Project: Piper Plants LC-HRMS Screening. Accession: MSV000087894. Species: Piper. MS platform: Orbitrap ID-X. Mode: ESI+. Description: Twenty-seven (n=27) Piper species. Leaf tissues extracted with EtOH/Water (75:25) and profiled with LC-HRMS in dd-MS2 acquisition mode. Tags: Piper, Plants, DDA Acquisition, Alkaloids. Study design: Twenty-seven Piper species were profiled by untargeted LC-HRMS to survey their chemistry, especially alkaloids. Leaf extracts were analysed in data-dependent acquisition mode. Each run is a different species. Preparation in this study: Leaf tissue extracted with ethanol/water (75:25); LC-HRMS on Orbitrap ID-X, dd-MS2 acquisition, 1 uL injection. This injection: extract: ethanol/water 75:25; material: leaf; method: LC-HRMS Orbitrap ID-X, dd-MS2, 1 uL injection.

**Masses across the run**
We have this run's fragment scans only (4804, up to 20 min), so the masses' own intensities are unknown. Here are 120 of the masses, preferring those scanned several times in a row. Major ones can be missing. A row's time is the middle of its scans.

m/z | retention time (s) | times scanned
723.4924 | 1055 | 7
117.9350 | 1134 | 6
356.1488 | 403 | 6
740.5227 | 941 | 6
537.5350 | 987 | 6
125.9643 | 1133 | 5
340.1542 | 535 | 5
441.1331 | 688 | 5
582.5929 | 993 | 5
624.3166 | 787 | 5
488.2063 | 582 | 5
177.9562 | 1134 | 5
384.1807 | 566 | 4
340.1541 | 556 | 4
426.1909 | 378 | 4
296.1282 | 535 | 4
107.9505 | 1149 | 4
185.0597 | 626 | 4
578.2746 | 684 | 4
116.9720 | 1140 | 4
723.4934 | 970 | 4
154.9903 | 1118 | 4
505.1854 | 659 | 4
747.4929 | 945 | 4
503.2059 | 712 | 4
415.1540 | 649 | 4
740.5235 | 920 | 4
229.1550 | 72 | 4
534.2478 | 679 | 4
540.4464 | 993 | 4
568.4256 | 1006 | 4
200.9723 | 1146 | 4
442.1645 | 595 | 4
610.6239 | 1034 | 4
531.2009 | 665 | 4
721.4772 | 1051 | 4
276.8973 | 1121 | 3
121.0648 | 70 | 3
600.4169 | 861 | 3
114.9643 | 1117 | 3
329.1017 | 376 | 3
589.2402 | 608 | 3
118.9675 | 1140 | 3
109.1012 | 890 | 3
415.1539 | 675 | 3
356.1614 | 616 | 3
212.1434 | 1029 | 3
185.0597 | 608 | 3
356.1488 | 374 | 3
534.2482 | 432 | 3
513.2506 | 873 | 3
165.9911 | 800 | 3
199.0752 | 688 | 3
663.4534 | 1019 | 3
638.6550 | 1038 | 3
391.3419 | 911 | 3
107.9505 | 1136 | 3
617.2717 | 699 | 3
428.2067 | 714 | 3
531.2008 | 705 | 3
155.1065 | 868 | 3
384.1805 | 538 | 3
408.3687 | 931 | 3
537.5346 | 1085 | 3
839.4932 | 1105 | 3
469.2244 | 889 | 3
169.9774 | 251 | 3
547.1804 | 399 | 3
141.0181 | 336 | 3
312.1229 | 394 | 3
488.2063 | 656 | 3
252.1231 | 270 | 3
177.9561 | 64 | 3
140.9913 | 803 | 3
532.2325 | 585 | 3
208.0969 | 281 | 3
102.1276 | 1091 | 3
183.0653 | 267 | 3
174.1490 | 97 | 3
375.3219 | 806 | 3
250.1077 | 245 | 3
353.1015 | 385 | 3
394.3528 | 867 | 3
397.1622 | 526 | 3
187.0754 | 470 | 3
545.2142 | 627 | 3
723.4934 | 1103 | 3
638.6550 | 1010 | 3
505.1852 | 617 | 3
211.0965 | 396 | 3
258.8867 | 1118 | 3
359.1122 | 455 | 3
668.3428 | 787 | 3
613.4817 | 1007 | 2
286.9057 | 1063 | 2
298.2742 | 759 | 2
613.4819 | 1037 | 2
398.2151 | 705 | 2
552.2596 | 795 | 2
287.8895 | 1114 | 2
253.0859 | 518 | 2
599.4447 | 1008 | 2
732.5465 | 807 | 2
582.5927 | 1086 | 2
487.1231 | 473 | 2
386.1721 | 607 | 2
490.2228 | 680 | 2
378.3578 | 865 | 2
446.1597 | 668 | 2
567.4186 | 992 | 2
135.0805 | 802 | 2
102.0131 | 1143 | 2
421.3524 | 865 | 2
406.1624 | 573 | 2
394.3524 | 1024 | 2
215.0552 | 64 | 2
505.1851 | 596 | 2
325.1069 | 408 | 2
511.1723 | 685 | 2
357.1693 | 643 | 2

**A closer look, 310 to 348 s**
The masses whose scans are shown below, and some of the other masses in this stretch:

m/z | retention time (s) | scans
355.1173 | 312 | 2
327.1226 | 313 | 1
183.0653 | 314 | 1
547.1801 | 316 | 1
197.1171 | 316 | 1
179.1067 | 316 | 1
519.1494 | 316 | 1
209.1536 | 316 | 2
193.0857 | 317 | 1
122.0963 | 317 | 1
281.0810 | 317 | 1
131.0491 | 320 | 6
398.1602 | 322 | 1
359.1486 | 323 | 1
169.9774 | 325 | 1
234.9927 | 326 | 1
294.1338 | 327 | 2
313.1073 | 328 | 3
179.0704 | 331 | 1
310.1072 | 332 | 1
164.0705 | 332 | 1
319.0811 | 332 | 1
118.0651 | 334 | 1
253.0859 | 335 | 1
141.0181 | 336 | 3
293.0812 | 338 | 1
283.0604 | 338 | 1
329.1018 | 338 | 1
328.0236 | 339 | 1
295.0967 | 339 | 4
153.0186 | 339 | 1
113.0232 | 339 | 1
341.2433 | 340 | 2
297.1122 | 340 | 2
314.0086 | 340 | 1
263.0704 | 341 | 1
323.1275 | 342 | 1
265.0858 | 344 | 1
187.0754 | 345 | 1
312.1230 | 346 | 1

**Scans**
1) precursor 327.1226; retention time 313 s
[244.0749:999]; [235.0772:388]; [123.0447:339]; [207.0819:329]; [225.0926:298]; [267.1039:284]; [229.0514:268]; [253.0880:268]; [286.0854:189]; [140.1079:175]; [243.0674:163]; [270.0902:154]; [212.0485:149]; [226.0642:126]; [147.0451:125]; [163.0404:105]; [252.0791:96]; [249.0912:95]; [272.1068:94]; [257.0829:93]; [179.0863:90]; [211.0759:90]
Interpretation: Composition C19H19O5+; not identified further. This scan alone may not settle the call.

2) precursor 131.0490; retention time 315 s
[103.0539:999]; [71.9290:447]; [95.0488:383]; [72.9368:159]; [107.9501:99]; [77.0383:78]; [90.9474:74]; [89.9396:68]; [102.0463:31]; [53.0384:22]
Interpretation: Composition C9H7O+; not identified further.
Peak assignments: 103.0539 = C8H7+ (loss of CO); 77.0383 = C6H5+ (loss of C3H2O)

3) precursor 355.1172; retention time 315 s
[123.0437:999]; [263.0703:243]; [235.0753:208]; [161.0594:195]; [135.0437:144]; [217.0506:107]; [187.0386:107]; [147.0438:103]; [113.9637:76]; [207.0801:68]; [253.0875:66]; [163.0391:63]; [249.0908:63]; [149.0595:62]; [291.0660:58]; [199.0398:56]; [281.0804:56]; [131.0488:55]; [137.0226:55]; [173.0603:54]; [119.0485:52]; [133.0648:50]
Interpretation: Composition C20H19O6+; not identified further.
Peak assignments: 281.0804 = C17H13O4+ (loss of C3H6O2); 263.0703 = C17H11O3+ (loss of C3H8O3); 249.0908 = C17H13O2+; 235.0753 = C16H11O2+; 207.0801 = C15H11O+; 187.0386 = C11H7O3+; 173.0603 = C11H9O2+; 163.0391 = C9H7O3+; 161.0594 = C10H9O2+; 149.0595 = C9H9O2+; 147.0438 = C9H7O2+; 137.0226 = C7H5O3+; 135.0437 = C8H7O2+; 133.0648 = C9H9O+; 131.0488 = C9H7O+; 123.0437 = C7H7O2+; 119.0485 = C8H7O+

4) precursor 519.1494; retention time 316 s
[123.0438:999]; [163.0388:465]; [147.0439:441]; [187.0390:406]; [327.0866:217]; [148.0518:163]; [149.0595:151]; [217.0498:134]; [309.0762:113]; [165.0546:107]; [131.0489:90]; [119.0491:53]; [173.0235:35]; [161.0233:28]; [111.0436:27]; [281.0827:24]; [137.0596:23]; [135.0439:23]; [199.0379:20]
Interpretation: Likely formula C25H26O12 ([M+H]+, ion C25H27O12+).
Peak assignments: 327.0866 = C18H15O6+; 217.0498 = C12H9O4+; 187.0390 = C11H7O3+; 165.0546 = C9H9O3+; 163.0388 = C9H7O3+; 149.0595 = C9H9O2+; 148.0518 = C9H8O2+•; 147.0439 = C9H7O2+; 131.0489 = C9H7O+; 123.0438 = C7H7O2+; 119.0491 = C8H7O+

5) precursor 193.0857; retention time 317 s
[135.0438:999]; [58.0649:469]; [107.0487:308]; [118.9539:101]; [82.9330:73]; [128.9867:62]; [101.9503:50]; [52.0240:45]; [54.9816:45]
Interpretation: Composition C11H13O3+; not identified further.
Peak assignments: 135.0438 = C8H7O2+ (loss of C3H6O); 107.0487 = C7H7O+ (loss of C4H6O2)
Possible structures for C11H12O3 [M+H]+ (probability): Piperonyl acetone, CC(=O)CCc1ccc2c(c1)OCO2, p=19%; not listed, p=81%

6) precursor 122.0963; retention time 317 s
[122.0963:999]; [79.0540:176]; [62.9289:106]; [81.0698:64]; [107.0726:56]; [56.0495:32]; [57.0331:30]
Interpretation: Composition C8H12N+; not identified further. Class: Pyridines and derivatives.
Peak assignments: 122.0963 = precursor; 107.0726 = C7H9N+•; 81.0698 = C6H9+ (loss of C2H3N); 79.0540 = C6H7+ (loss of C2H5N); 56.0495 = C3H6N+ (loss of C5H6)

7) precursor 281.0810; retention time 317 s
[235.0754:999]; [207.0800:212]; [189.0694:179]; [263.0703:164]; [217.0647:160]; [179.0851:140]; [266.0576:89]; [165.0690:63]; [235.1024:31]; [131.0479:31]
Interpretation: Composition C17H13O4+; not identified further.
Peak assignments: 263.0703 = C17H11O3+ (loss of H2O); 235.0754 = C16H11O2+ (loss of CH2O2); 217.0647 = C16H9O+ (loss of CH2O2 + H2O); 207.0800 = C15H11O+ (loss of C2H2O3); 189.0694 = C15H9+ (loss of C2H4O4); 179.0851 = C14H11+; 165.0690 = C13H9+

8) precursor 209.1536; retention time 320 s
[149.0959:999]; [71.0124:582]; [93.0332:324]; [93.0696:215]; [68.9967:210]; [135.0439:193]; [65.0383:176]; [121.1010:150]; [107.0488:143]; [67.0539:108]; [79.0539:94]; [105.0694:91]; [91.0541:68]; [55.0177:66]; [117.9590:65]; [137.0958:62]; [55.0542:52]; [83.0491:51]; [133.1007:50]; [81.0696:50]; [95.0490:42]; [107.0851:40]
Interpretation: Likely formula C13H20O2 ([M+H]+, ion C13H21O2+). This scan alone may not settle the call.
Peak assignments: 149.0959 = C10H13O+ (loss of C3H8O); 137.0958 = C9H13O+ (loss of C4H8O); 133.1007 = C10H13+ (loss of C3H8O2); 121.1010 = C9H13+ (loss of C4H8O2); 107.0851 = C8H11+; 107.0488 = C7H7O+; 105.0694 = C8H9+; 95.0490 = C6H7O+; 93.0696 = C7H9+; 93.0332 = C6H5O+; 91.0541 = C7H7+; 83.0491 = C5H7O+; 81.0696 = C6H9+; 79.0539 = C6H7+; 71.0124 = C3H3O2+; 68.9967 = C3HO2+; 67.0539 = C5H7+; 65.0383 = C5H5+; 55.0542 = C4H7+; 55.0177 = C3H3O+

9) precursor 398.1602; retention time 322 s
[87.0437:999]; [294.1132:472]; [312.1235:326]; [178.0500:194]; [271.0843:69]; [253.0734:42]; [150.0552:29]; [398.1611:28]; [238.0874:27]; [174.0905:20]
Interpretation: Best ion formula, uncertain: C22H24NO6+.
Peak assignments: 398.1611 = precursor; 178.0500 = C9H8NO3+; 87.0437 = C4H7O2+

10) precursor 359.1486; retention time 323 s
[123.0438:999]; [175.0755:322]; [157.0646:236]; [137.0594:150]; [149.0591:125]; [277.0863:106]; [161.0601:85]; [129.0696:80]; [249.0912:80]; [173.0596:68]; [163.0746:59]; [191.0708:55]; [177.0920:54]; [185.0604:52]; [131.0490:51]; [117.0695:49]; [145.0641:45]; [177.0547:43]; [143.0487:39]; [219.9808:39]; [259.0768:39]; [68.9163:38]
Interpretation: Composition C20H23O6+; not identified further.
Peak assignments: 249.0912 = C17H13O2+; 191.0708 = C11H11O3+; 177.0547 = C10H9O3+; 175.0755 = C11H11O2+; 173.0596 = C11H9O2+; 163.0746 = C10H11O2+; 161.0601 = C10H9O2+; 157.0646 = C11H9O+; 149.0591 = C9H9O2+; 145.0641 = C10H9O+; 137.0594 = C8H9O2+; 131.0490 = C9H7O+; 129.0696 = C10H9+; 123.0438 = C7H7O2+; 117.0695 = C9H9+

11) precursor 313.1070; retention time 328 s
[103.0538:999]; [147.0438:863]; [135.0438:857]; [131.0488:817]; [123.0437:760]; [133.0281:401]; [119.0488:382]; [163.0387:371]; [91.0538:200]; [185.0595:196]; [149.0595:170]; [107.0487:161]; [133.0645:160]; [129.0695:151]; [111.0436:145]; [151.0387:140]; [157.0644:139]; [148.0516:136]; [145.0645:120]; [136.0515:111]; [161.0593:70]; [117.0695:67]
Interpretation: Composition C18H17O5+; not identified further.
Peak assignments: 185.0595 = C12H9O2+; 163.0387 = C9H7O3+; 161.0593 = C10H9O2+; 157.0644 = C11H9O+; 151.0387 = C8H7O3+; 149.0595 = C9H9O2+; 148.0516 = C9H8O2+•; 147.0438 = C9H7O2+; 145.0645 = C10H9O+; 136.0515 = C8H8O2+•; 135.0438 = C8H7O2+; 133.0645 = C9H9O+; 133.0281 = C8H5O2+; 131.0488 = C9H7O+; 129.0695 = C10H9+; 123.0437 = C7H7O2+; 119.0488 = C8H7O+; 117.0695 = C9H9+; 111.0436 = C6H7O2+; 107.0487 = C7H7O+; 103.0538 = C8H7+; 91.0538 = C7H7+

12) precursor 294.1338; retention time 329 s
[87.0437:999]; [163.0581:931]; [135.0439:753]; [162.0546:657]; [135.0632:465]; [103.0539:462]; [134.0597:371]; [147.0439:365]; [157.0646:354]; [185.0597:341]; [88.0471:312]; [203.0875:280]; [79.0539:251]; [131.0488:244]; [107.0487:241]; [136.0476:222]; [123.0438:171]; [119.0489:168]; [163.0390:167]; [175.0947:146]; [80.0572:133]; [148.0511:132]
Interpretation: Likely formula C15H19NO5 ([M+H]+, ion C15H20NO5+).
Peak assignments: 185.0597 = C12H9O2+; 163.0390 = C9H7O3+; 162.0546 = C9H8NO2+; 157.0646 = C11H9O+; 148.0511 = C9H8O2+•; 147.0439 = C9H7O2+; 135.0439 = C8H7O2+; 134.0597 = C8H8NO+; 131.0488 = C9H7O+; 123.0438 = C7H7O2+; 119.0489 = C8H7O+; 107.0487 = C7H7O+; 103.0539 = C8H7+; 87.0437 = C4H7O2+; 79.0539 = C6H7+

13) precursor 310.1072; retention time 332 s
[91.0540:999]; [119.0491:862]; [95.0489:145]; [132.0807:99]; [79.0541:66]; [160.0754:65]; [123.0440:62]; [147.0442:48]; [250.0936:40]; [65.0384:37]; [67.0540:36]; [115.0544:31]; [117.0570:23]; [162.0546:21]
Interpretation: Composition C18H16NO4+; not identified further.
Peak assignments: 160.0754 = C10H10NO+; 147.0442 = C9H7O2+; 132.0807 = C9H10N+; 123.0440 = C7H7O2+; 119.0491 = C8H7O+; 95.0489 = C6H7O+; 91.0540 = C7H7+; 79.0541 = C6H7+

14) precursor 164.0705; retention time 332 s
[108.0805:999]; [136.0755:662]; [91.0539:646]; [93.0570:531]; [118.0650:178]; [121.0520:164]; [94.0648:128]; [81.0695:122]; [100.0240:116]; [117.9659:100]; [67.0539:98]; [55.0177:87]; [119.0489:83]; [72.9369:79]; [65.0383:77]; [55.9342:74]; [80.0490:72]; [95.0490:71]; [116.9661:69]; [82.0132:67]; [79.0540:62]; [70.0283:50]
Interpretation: Composition C9H10NO2+; not identified further.
Peak assignments: 136.0755 = C8H10NO+ (loss of CO); 121.0520 = C7H7NO+•; 119.0489 = C8H7O+ (loss of CH3NO); 118.0650 = C8H8N+ (loss of CH2O2); 108.0805 = C7H10N+ (loss of C2O2); 95.0490 = C6H7O+ (loss of C3H3NO); 94.0648 = C6H8N+ (loss of C3H2O2); 93.0570 = C6H7N+•; 91.0539 = C7H7+ (loss of C2H3NO2); 81.0695 = C6H9+ (loss of C3HNO2); 80.0490 = C5H6N+ (loss of C4H4O2); 79.0540 = C6H7+ (loss of C3H3NO2); 70.0283 = C3H4NO+ (loss of C6H6O); 67.0539 = C5H7+ (loss of C4H3NO2); 65.0383 = C5H5+ (loss of C4H5NO2); 55.0177 = C3H3O+

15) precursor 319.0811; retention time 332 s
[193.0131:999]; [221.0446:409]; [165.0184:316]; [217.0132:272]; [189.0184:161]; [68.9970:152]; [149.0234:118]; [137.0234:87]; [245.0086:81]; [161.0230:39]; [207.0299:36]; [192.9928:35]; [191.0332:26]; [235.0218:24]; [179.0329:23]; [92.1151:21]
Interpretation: Likely formula C16H14O7 ([M+H]+, ion C16H15O7+).
Peak assignments: 221.0446 = C11H9O5+ (loss of C5H6O2); 193.0131 = C9H5O5+; 165.0184 = C8H5O4+; 149.0234 = C8H5O3+; 137.0234 = C7H5O3+; 68.9970 = C3HO2+

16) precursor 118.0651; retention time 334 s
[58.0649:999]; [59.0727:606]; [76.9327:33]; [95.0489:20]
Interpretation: Composition C8H8N+; not identified further.

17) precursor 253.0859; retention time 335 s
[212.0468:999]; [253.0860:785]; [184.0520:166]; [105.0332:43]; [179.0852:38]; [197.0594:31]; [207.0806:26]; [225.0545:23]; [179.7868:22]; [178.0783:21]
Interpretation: Composition C16H13O3+; not identified further.
Peak assignments: 253.0860 = precursor; 212.0468 = C13H8O3+•; 184.0520 = C12H8O2+•; 105.0332 = C7H5O+

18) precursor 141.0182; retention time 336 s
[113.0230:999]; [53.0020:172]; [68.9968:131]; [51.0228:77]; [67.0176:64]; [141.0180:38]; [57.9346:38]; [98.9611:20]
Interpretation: Composition C6H5O4+; not identified further.
Peak assignments: 141.0180 = precursor; 113.0230 = C5H5O3+ (loss of CO); 68.9968 = C3HO2+ (loss of C3H4O2); 67.0176 = C4H3O+ (loss of C2H2O3); 53.0020 = C3HO+ (loss of C3H4O3); 51.0228 = C4H3+ (loss of C2H2O4)

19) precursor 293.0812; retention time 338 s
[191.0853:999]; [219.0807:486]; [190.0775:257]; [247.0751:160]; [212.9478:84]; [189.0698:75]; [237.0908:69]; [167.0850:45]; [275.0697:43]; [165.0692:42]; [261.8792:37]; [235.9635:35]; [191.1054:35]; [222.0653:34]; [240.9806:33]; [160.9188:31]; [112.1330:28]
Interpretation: Likely formula C18H12O4 ([M+H]+, ion C18H13O4+).
Peak assignments: 275.0697 = C18H11O3+ (loss of H2O); 247.0751 = C17H11O2+ (loss of CH2O2); 237.0908 = C16H13O2+ (loss of C2O2); 219.0807 = C16H11O+ (loss of C2H2O3); 191.0853 = C15H11+; 190.0775 = C15H10+•; 189.0698 = C15H9+; 165.0692 = C13H9+

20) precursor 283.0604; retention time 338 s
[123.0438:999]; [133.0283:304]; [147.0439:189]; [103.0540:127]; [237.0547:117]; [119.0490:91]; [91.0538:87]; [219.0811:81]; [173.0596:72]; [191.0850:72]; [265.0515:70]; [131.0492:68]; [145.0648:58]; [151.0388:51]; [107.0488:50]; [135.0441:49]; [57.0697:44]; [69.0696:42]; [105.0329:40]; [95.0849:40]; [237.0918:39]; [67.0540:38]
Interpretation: Composition C16H11O5+; not identified further.

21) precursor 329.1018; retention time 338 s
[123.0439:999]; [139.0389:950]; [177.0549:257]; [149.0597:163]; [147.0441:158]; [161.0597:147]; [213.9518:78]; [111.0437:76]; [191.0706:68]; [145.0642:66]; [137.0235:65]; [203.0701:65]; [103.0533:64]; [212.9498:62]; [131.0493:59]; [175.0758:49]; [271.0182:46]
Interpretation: Likely formula C18H16O6 ([M+H]+, ion C18H17O6+).
Peak assignments: 203.0701 = C12H11O3+; 191.0706 = C11H11O3+; 177.0549 = C10H9O3+; 175.0758 = C11H11O2+; 161.0597 = C10H9O2+; 149.0597 = C9H9O2+; 147.0441 = C9H7O2+; 145.0642 = C10H9O+; 139.0389 = C7H7O3+; 137.0235 = C7H5O3+; 131.0493 = C9H7O+; 123.0439 = C7H7O2+; 111.0437 = C6H7O2+; 103.0533 = C8H7+
Possible structures (probability): C#CCOC1Cc2c(O)cc(O)cc2OC1c1ccc(O)c(O)c1 as [M+H]+, p=41%; C#CCOc1ccc(C2Oc3cc(O)cc(O)c3CC2O)cc1O as [M+H]+, p=12%; Oc1cc(O)c2c(c1)OC(c1ccc(O)c(O)c1)C(OCC1CO1)C2 as [M+H-H2O]+, p=3%; not listed, p=44%

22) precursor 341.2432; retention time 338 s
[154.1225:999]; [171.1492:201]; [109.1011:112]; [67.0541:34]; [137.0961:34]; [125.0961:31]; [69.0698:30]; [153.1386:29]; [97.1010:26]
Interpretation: Likely formula C18H32N2O4 ([M+H]+, ion C18H33N2O4+).
Peak assignments: 171.1492 = C9H19N2O+; 154.1225 = C9H16NO+; 109.1011 = C8H13+

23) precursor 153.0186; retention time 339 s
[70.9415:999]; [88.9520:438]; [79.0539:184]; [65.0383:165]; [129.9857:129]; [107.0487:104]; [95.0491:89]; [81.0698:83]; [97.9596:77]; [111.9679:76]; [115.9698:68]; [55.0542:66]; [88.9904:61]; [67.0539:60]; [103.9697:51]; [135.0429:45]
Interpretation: Best ion formula, uncertain: C7H5O4+. Much of the strong signal is not assigned to this ion.

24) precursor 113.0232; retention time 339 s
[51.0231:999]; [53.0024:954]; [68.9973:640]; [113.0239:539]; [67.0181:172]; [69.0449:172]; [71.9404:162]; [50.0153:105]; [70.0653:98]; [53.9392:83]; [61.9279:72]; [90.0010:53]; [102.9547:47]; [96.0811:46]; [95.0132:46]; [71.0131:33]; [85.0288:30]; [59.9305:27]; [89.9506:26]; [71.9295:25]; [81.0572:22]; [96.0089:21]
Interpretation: Likely formula C5H4O3 ([M+H]+, ion C5H5O3+).
Peak assignments: 113.0239 = precursor; 95.0132 = C5H3O2+ (loss of H2O); 68.9973 = C3HO2+ (loss of C2H4O); 67.0181 = C4H3O+ (loss of CH2O2); 53.0024 = C3HO+ (loss of C2H4O2); 51.0231 = C4H3+ (loss of CH2O3); 50.0153 = C4H2+•
Possible structures for C5H4O3 [M+H]+ (probability): O=c1ccoc(O)c1 (in silico), p=12%; not listed, p=88%

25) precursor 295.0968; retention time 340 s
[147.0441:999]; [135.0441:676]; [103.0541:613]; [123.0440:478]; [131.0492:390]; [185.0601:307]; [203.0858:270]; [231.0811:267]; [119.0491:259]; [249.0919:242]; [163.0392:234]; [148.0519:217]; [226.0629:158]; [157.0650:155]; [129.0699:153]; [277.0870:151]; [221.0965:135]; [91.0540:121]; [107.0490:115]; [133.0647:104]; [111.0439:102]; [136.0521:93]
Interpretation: Likely formula C18H14O4 ([M+H]+, ion C18H15O4+).
Peak assignments: 226.0629 = C14H10O3+•; 221.0965 = C16H13O+ (loss of C2H2O3); 203.0858 = C16H11+ (loss of C2H4O4); 185.0601 = C12H9O2+; 163.0392 = C9H7O3+; 157.0650 = C11H9O+; 148.0519 = C9H8O2+•; 147.0441 = C9H7O2+; 135.0441 = C8H7O2+; 133.0647 = C9H9O+; 131.0492 = C9H7O+; 129.0699 = C10H9+; 123.0440 = C7H7O2+; 119.0491 = C8H7O+; 111.0439 = C6H7O2+; 107.0490 = C7H7O+; 103.0541 = C8H7+; 91.0540 = C7H7+

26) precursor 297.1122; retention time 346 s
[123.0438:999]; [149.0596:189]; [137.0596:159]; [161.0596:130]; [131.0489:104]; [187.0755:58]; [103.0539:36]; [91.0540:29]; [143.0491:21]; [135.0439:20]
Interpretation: Composition C18H17O4+; not identified further.
Peak assignments: 187.0755 = C12H11O2+; 161.0596 = C10H9O2+; 149.0596 = C9H9O2+; 137.0596 = C8H9O2+; 131.0489 = C9H7O+; 123.0438 = C7H7O2+

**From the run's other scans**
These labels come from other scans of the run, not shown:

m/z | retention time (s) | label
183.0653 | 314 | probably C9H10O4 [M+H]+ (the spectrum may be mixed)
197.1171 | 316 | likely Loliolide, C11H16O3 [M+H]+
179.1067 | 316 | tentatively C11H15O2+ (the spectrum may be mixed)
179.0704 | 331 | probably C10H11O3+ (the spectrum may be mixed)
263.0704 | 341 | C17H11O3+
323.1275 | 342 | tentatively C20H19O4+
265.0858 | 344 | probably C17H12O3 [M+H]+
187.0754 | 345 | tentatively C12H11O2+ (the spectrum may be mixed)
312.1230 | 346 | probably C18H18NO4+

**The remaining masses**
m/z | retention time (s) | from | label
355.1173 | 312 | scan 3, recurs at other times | C20H19O6+ (perhaps background, or a peak's tail)
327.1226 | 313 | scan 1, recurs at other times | probably C19H19O5+ (perhaps background, or a peak's tail)
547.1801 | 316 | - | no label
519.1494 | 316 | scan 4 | probably C25H26O12 [M+H]+
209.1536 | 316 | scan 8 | probably C13H20O2 [M+H]+
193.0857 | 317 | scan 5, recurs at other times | C11H13O3+ (perhaps background, or a peak's tail)
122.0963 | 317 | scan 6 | C8H12N+
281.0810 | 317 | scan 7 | C17H13O4+
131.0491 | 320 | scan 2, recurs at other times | C9H7O+ (perhaps background, or a peak's tail)
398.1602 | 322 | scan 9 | tentatively C22H24NO6+
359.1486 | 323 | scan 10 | C20H23O6+
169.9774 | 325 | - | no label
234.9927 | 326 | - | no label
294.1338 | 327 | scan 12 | probably C15H19NO5 [M+H]+
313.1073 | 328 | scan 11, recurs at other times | C18H17O5+ (perhaps background, or a peak's tail)
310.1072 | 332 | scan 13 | C18H16NO4+
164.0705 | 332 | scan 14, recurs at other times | C9H10NO2+ (perhaps background, or a peak's tail)
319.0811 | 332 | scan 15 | probably C16H14O7 [M+H]+
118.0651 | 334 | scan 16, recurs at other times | probably C8H8N+ (perhaps background, or a peak's tail)
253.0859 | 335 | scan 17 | C16H13O3+
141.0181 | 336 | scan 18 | C6H5O4+
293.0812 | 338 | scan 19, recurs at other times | probably C18H12O4 [M+H]+ (perhaps background, or a peak's tail)
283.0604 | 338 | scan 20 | probably C16H11O5+
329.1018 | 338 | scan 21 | probably C18H16O6 [M+H]+
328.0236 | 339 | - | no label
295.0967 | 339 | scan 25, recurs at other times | probably C18H14O4 [M+H]+ (perhaps background, or a peak's tail)
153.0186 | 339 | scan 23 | tentatively C7H5O4+ (the spectrum may be mixed)
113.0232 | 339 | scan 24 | probably C5H4O3 [M+H]+
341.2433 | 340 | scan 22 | probably C18H32N2O4 [M+H]+
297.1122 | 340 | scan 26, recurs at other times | C18H17O4+ (perhaps background, or a peak's tail)
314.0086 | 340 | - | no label